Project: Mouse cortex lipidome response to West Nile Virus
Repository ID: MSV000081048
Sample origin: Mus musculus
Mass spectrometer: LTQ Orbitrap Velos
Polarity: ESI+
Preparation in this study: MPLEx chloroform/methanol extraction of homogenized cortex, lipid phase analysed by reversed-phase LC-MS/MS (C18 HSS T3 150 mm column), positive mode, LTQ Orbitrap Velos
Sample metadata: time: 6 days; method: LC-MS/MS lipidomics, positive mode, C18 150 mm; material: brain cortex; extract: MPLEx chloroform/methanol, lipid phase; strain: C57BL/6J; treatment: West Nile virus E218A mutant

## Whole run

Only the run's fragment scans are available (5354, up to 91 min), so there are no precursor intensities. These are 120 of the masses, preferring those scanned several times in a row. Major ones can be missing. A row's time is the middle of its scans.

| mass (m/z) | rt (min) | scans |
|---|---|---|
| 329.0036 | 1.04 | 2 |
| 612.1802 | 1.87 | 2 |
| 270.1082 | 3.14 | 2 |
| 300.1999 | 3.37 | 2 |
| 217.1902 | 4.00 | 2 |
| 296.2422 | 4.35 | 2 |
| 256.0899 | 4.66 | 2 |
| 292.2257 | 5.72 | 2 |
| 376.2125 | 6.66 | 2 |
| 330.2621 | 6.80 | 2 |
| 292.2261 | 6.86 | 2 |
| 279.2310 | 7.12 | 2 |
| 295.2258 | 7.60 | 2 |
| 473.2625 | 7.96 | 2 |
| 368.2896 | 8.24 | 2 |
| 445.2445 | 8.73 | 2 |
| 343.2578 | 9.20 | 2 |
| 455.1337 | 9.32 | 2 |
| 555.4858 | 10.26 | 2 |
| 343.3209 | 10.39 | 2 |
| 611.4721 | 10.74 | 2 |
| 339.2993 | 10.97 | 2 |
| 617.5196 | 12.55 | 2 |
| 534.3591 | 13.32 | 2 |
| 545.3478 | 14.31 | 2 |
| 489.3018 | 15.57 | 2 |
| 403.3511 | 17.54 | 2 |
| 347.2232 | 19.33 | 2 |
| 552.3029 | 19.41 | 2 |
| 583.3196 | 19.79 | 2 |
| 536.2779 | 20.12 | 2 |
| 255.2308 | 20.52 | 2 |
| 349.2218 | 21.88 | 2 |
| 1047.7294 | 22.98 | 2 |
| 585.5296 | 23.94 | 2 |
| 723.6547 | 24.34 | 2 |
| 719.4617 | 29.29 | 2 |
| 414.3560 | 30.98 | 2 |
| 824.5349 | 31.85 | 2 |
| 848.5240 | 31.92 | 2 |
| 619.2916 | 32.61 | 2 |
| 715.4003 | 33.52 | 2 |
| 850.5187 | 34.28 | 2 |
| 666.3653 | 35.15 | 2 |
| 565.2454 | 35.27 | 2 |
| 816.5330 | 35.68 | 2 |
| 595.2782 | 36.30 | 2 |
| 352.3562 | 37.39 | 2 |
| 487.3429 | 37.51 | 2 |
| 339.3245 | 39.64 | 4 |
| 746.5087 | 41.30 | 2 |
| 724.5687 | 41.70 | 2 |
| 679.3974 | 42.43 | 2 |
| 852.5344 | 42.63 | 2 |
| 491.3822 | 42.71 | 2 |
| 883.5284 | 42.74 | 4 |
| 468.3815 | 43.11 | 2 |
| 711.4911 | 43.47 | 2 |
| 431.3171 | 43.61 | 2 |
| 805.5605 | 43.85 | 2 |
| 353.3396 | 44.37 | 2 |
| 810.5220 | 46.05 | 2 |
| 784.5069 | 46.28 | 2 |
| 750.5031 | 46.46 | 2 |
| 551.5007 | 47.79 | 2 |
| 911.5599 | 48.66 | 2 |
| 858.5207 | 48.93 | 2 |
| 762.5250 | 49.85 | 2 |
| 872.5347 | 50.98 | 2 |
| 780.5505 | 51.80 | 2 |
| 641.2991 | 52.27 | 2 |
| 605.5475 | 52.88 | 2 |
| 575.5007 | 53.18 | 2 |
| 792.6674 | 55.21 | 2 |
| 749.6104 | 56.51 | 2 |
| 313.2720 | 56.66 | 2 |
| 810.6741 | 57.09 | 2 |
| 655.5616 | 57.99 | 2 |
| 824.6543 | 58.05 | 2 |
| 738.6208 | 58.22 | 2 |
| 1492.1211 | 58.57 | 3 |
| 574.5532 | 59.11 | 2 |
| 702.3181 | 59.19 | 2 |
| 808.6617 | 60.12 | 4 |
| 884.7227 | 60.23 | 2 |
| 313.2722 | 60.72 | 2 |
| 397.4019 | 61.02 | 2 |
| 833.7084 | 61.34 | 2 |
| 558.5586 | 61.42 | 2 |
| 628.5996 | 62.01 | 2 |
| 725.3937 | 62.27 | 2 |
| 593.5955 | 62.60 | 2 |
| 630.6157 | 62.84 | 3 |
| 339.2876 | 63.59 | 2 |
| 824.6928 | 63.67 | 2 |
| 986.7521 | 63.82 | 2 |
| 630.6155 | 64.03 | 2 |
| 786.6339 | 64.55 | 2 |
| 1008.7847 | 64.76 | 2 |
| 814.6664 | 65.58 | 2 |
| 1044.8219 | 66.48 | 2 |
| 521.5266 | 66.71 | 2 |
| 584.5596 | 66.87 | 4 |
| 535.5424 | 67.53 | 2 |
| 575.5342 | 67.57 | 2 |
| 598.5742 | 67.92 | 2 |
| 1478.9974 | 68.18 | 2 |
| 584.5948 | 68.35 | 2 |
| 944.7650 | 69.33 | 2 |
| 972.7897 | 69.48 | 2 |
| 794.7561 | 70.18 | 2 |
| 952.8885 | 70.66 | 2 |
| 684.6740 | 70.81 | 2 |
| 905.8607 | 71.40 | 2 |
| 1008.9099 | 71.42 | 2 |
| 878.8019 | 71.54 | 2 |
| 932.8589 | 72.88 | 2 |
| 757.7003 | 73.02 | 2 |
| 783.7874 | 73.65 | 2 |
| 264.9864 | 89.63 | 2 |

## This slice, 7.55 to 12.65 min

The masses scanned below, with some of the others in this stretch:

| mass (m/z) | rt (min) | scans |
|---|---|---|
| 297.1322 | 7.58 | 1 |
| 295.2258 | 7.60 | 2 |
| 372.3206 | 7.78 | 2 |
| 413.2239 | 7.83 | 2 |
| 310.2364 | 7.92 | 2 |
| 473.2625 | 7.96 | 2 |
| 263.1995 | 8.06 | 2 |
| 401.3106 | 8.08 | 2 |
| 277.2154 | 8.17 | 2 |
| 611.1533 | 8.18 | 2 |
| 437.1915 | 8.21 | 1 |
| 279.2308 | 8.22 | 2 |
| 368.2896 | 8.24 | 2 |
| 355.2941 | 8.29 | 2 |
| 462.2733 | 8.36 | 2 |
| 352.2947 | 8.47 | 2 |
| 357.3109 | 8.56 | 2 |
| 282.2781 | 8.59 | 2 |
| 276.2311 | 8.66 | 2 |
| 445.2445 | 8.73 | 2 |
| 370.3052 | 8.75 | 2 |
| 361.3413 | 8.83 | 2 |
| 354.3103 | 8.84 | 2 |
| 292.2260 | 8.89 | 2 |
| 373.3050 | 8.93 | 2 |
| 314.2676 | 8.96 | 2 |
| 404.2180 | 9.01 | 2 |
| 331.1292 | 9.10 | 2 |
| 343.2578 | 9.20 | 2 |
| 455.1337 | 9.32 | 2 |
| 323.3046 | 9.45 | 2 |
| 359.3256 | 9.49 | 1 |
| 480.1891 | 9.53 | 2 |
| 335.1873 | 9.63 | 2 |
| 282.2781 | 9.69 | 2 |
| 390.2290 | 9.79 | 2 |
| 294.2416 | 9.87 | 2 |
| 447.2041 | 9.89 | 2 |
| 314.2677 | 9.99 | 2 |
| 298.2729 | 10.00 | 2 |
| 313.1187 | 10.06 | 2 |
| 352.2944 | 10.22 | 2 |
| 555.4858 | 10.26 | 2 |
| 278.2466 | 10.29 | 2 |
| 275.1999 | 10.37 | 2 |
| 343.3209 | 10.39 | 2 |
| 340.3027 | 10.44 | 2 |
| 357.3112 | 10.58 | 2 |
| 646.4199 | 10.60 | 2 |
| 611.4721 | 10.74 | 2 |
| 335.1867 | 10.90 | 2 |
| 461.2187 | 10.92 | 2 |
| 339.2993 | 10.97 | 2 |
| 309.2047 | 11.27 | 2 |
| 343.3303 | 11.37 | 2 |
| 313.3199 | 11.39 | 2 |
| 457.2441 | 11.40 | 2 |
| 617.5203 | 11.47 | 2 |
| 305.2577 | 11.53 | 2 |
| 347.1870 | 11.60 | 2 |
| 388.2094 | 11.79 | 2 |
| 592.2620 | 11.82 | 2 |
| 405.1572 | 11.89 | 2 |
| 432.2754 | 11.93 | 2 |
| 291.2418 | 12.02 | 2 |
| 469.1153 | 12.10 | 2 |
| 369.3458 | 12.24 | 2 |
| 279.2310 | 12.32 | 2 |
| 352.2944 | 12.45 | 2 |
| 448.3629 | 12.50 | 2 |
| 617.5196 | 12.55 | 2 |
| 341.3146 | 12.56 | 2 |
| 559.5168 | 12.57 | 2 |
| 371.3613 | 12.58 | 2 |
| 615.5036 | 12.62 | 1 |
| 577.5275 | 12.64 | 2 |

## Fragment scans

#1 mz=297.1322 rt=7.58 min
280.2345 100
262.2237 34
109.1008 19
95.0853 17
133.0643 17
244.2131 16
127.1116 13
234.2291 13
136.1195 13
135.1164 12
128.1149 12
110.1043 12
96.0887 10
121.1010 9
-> Fragments with one fitting formula: 135.1164 C10H15+, 127.1116 C8H15O+, 121.1010 C9H13+, 109.1008 C8H13+, 95.0853 C7H11+.

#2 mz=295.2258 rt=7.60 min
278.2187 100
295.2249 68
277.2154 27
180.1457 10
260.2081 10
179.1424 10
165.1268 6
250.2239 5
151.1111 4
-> Likely formula C18H30O3 ([M+H]+, ion C18H31O3+). Some main peaks are unassigned, so the spectrum may be mixed.

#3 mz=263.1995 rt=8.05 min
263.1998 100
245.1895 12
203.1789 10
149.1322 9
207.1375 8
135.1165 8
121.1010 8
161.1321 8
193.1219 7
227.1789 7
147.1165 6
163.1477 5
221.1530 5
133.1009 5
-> The ion is C17H27O2+.
Fragment ions:
- m/z 121.1010 C9H13+ loss of C8H14O2
- m/z 133.1009 C10H13+ loss of C7H14O2
- m/z 135.1165 C10H15+ loss of C7H12O2
- m/z 147.1165 C11H15+ loss of C6H12O2
- m/z 149.1322 C11H17+ loss of C6H10O2
- m/z 161.1321 C12H17+ loss of C5H10O2
- m/z 163.1477 C12H19+ loss of C5H8O2
- m/z 193.1219 C12H17O2+ loss of C5H10
- m/z 203.1789 C15H23+ loss of C2H4O2
- m/z 207.1375 C13H19O2+ loss of C4H8
- m/z 221.1530 C14H21O2+ loss of C3H6
- m/z 227.1789 C17H23+ loss of 2 H2O
- m/z 245.1895 C17H25O+ loss of H2O
- m/z 263.1998 C17H27O2+ precursor

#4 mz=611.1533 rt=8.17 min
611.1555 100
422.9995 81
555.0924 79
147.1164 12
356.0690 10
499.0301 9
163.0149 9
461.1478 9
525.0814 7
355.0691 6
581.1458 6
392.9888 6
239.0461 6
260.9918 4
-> Losses from the precursor: C4H8 to 555.0924. Fragments with one fitting formula: 147.1164 C11H15+.

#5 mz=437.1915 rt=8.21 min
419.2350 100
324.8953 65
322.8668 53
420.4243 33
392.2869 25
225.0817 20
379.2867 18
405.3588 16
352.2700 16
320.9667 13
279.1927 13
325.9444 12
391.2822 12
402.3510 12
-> Ion formula probably C24H30NaO6+. Another ion of the same compound would help confirm this.

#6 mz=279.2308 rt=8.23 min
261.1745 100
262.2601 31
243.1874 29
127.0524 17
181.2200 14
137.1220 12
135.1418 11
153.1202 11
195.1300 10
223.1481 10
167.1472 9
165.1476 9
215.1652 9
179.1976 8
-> The ion is C18H31O2+. A better scan would help confirm this. Some main peaks are unassigned, so the spectrum may be mixed.

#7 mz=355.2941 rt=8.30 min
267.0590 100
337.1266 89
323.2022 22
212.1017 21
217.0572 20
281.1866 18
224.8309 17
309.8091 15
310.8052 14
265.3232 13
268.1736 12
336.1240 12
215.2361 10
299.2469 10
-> Ion formula probably C20H39N2O3+. A better scan would help confirm this. Some main peaks are unassigned, so the spectrum may be mixed.

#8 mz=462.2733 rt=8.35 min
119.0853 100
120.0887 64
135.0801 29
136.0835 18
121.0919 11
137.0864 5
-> Formula candidates: C28H36N3O3+ 0.67. The first would be C28H35N3O3 as [M+H]+. If C28H36N3O3+: peaks explained: 135.0801 C9H11O+, 119.0853 C9H11+.

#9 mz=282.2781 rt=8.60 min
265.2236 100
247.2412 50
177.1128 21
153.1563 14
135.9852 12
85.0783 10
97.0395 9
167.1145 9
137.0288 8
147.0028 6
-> Ion formula probably C18H36NO+. A better scan would help confirm this. Some main peaks are unassigned, so the spectrum may be mixed.

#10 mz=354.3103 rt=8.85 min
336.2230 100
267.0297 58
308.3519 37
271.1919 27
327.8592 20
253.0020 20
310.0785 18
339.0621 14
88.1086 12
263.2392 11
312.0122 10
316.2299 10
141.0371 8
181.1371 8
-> Reads as siloxane background ion. A better scan would help confirm this.

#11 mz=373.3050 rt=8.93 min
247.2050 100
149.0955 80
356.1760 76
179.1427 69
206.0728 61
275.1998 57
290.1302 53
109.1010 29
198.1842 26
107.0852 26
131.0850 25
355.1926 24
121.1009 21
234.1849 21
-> Fragments with one fitting formula: 149.0955 C10H13O+, 131.0850 C10H11+, 121.1009 C9H13+, 109.1010 C8H13+, 107.0852 C8H11+.

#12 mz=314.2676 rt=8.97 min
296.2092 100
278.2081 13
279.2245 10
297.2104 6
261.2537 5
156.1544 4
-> Ion formula probably C18H36NO3+. Some main peaks are unassigned, so the spectrum may be mixed.

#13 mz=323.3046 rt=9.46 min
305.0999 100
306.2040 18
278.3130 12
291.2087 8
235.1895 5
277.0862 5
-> Ion formula probably C20H39N2O+. Another ion of the same compound would help confirm this. Some main peaks are unassigned, so the spectrum may be mixed.

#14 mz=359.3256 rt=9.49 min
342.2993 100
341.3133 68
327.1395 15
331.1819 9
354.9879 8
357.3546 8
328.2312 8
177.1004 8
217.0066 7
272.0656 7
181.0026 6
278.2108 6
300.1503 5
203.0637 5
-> The ion is C20H43N2O3+.
Fragment ions:
- m/z 342.2993 C20H40NO3+ loss of NH3

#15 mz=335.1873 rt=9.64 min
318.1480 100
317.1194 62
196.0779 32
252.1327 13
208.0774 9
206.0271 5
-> The ion is C19H28ClN2O+. A better scan would help confirm this.

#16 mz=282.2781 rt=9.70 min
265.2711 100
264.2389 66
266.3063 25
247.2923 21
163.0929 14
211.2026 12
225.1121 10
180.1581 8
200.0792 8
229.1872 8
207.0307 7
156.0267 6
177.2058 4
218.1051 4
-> Ion formula probably C18H36NO+. Some main peaks are unassigned, so the spectrum may be mixed.

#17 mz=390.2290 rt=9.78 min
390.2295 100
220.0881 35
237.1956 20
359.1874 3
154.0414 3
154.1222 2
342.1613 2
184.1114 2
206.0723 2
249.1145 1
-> Losses from the precursor: CH5N to 359.1874. Fragments with one fitting formula: 154.1222 C9H16NO+. Formula candidates: C22H33ClN3O+ 0.30.

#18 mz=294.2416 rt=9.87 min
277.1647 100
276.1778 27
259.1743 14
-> The ion is C18H32NO2+. A better scan would help confirm this. Some main peaks are unassigned, so the spectrum may be mixed.

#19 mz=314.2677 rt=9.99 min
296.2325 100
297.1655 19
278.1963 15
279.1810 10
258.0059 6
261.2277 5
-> Ion formula probably C18H36NO3+. A better scan would help confirm this.

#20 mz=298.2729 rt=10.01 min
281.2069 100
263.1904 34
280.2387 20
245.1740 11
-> Ion formula probably C18H36NO2+. A better scan would help confirm this. Some main peaks are unassigned, so the spectrum may be mixed.

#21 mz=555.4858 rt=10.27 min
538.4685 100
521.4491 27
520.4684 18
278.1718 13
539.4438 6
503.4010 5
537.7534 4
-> Ion formula probably C36H63N2O2+. Some main peaks are unassigned, so the spectrum may be mixed.

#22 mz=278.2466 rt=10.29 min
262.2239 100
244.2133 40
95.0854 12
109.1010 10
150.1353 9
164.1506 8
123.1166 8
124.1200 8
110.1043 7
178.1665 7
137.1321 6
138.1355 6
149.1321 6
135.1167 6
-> The ion is C18H32NO+. A better scan would help confirm this. Some main peaks are unassigned, so the spectrum may be mixed.

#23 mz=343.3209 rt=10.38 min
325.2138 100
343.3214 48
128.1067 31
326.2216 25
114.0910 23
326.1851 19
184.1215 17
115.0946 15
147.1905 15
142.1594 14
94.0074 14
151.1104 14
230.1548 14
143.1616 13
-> Fragments with one fitting formula: 142.1594 C9H20N+, 128.1067 C7H14NO+, 114.0910 C6H12NO+.

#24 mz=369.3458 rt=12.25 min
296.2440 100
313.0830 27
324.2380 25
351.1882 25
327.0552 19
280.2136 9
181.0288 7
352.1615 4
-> Formula candidates: C22H45N2O2+ 0.10.

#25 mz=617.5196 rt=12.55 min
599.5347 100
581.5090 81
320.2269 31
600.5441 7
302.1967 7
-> Reads as inorganic or metal-containing ion.

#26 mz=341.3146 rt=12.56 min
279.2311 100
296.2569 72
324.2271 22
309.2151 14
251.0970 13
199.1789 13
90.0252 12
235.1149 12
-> Ion formula probably C20H41N2O2+. A better scan would help confirm this.

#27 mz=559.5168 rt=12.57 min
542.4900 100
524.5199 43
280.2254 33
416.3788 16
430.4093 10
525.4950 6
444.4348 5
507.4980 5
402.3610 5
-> Ion formula probably C36H67N2O2+.
Fragment ions:
- m/z 280.2254 C17H30NO2+
- m/z 542.4900 C36H64NO2+ loss of NH3

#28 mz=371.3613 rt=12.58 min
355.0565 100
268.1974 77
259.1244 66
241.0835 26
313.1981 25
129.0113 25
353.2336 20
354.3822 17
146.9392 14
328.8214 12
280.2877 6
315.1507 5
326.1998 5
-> Ion formula probably C22H47N2O2+. A better scan would help confirm this. Some main peaks are unassigned, so the spectrum may be mixed.

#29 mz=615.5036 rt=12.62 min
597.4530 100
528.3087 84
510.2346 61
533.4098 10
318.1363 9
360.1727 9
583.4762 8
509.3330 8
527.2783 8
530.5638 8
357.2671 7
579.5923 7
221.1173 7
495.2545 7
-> Ion formula probably C36H68N2NaO4+. Another ion of the same compound would help confirm this. Some main peaks are unassigned, so the spectrum may be mixed.

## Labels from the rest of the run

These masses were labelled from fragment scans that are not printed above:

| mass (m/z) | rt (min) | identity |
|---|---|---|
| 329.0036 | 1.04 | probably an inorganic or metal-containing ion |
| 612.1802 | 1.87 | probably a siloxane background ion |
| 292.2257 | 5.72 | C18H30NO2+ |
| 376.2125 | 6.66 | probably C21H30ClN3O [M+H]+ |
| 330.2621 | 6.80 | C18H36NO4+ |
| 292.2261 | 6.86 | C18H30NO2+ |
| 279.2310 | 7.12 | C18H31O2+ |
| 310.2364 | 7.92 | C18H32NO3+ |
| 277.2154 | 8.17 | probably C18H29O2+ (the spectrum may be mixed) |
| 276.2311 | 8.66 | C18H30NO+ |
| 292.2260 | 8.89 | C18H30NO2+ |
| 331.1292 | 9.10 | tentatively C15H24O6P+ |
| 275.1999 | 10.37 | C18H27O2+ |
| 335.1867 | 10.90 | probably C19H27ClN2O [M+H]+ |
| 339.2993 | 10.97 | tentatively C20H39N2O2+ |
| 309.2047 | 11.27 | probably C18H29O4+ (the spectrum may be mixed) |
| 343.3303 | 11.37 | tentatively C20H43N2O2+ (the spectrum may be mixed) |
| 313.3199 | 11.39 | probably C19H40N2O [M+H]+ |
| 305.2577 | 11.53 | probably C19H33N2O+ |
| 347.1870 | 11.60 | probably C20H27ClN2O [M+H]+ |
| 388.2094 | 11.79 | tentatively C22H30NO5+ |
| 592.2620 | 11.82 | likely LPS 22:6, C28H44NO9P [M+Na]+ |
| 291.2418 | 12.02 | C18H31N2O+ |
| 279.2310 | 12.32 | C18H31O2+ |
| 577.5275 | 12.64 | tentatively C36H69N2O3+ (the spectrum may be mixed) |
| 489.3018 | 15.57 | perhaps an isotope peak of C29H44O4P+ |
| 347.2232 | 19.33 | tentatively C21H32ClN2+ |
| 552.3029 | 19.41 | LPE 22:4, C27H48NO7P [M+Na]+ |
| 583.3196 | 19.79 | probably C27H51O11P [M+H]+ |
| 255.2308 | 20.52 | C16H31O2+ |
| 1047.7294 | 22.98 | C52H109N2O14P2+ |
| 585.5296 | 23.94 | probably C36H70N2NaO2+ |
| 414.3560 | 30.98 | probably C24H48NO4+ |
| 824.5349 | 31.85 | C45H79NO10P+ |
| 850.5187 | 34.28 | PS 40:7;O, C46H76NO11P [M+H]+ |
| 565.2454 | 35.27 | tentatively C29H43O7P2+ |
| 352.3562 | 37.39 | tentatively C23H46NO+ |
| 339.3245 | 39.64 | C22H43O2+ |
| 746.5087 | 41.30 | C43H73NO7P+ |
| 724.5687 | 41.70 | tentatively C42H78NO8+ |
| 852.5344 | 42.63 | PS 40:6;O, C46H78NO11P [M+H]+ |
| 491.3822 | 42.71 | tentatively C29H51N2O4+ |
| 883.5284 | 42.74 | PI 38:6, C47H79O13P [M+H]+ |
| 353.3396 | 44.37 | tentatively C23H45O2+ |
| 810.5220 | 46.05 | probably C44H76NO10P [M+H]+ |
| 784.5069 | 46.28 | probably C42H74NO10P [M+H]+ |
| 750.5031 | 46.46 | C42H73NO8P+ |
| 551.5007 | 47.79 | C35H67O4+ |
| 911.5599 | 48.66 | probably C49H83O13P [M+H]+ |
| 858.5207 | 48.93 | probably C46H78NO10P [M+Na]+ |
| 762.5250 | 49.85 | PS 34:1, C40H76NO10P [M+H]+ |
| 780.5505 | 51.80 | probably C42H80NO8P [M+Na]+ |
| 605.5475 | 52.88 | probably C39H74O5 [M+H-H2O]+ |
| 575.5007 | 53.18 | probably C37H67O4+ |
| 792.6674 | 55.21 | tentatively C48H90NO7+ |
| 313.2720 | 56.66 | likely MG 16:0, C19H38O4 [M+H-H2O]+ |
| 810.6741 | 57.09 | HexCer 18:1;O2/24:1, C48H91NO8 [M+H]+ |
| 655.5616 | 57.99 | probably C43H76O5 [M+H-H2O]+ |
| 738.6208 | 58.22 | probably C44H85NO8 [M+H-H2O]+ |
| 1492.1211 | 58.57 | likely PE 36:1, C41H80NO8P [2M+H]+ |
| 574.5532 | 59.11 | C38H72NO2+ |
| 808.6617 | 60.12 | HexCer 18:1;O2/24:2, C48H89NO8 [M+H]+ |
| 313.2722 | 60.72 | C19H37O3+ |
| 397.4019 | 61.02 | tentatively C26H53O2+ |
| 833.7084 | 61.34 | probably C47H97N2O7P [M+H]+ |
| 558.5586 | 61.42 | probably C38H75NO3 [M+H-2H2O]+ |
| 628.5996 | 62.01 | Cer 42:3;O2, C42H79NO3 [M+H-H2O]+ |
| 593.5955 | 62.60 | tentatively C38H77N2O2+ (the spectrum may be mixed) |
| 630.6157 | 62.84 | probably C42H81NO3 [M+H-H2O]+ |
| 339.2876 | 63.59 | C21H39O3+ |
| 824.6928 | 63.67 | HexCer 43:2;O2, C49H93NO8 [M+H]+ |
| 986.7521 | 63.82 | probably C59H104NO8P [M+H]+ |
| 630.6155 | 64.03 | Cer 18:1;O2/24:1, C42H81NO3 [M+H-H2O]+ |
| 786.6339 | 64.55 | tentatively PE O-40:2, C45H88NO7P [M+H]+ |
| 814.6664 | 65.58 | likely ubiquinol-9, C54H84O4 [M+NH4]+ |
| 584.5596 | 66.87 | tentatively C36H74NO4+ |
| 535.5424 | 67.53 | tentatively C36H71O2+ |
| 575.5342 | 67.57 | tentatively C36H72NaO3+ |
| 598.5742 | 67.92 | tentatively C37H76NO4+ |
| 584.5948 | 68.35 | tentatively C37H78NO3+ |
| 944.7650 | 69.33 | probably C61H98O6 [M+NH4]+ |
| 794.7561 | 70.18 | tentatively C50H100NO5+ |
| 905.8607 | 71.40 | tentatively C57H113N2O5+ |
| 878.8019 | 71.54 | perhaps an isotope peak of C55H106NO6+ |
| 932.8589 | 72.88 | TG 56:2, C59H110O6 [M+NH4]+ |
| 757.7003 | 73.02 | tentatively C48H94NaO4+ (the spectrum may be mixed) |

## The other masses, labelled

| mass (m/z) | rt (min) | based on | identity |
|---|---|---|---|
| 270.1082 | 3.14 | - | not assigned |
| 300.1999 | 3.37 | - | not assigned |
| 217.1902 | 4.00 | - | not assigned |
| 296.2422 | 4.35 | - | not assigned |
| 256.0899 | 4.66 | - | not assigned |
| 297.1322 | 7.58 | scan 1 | not assigned |
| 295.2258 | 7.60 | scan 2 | probably C18H30O3 [M+H]+ (the spectrum may be mixed) |
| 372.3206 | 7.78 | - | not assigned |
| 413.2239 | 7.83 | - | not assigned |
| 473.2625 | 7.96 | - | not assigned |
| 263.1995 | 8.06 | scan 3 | C17H27O2+ |
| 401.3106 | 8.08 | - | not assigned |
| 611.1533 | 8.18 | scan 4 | not assigned |
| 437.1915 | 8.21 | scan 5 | tentatively C24H30NaO6+ |
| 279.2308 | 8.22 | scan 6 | probably C18H31O2+ (the spectrum may be mixed) |
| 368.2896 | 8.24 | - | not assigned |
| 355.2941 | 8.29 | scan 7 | tentatively C20H39N2O3+ (the spectrum may be mixed) |
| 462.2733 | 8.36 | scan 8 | not assigned |
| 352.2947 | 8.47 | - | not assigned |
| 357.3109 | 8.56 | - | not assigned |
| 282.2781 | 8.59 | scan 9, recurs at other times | tentatively C18H36NO+ (the spectrum may be mixed) (perhaps background, or a peak's tail) |
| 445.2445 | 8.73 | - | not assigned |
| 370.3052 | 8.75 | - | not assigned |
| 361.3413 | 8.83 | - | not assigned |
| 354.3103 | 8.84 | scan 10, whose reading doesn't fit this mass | not assigned |
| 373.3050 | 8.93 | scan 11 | not assigned |
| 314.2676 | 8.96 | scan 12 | tentatively C18H36NO3+ (the spectrum may be mixed) |
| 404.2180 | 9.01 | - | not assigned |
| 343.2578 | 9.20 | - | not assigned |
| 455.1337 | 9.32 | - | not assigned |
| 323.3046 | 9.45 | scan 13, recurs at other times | tentatively C20H39N2O+ (the spectrum may be mixed) (perhaps background, or a peak's tail) |
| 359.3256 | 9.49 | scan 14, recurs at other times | C20H43N2O3+ (perhaps background, or a peak's tail) |
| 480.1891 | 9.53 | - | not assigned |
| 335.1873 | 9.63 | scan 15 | probably C19H28ClN2O+ |
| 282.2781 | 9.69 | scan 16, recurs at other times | tentatively C18H36NO+ (the spectrum may be mixed) (perhaps background, or a peak's tail) |
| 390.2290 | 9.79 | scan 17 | not assigned |
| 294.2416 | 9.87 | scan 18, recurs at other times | probably C18H32NO2+ (the spectrum may be mixed) (perhaps background, or a peak's tail) |
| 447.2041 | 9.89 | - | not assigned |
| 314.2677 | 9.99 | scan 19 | tentatively C18H36NO3+ |
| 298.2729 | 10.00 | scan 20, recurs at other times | tentatively C18H36NO2+ (the spectrum may be mixed) (perhaps background, or a peak's tail) |
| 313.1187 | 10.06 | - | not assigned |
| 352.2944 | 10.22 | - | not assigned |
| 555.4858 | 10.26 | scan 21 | tentatively C36H63N2O2+ (the spectrum may be mixed) |
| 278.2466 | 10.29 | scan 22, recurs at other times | probably C18H32NO+ (the spectrum may be mixed) (perhaps background, or a peak's tail) |
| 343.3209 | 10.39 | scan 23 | not assigned |
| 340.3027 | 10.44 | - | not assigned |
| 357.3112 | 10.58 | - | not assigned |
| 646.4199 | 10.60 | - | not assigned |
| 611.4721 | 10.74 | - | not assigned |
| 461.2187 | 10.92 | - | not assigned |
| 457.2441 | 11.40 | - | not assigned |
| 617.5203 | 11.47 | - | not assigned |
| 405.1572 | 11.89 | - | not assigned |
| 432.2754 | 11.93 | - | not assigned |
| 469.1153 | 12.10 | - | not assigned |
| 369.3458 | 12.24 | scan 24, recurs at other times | not assigned (perhaps background, or a peak's tail) |
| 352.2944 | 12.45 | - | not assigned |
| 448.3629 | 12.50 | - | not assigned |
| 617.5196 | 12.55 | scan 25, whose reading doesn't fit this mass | not assigned |
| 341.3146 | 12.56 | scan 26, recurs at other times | tentatively C20H41N2O2+ (perhaps background, or a peak's tail) |
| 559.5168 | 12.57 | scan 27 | tentatively C36H67N2O2+ |
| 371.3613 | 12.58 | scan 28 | tentatively C22H47N2O2+ (the spectrum may be mixed) |
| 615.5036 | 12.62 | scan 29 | tentatively C36H68N2NaO4+ (the spectrum may be mixed) |
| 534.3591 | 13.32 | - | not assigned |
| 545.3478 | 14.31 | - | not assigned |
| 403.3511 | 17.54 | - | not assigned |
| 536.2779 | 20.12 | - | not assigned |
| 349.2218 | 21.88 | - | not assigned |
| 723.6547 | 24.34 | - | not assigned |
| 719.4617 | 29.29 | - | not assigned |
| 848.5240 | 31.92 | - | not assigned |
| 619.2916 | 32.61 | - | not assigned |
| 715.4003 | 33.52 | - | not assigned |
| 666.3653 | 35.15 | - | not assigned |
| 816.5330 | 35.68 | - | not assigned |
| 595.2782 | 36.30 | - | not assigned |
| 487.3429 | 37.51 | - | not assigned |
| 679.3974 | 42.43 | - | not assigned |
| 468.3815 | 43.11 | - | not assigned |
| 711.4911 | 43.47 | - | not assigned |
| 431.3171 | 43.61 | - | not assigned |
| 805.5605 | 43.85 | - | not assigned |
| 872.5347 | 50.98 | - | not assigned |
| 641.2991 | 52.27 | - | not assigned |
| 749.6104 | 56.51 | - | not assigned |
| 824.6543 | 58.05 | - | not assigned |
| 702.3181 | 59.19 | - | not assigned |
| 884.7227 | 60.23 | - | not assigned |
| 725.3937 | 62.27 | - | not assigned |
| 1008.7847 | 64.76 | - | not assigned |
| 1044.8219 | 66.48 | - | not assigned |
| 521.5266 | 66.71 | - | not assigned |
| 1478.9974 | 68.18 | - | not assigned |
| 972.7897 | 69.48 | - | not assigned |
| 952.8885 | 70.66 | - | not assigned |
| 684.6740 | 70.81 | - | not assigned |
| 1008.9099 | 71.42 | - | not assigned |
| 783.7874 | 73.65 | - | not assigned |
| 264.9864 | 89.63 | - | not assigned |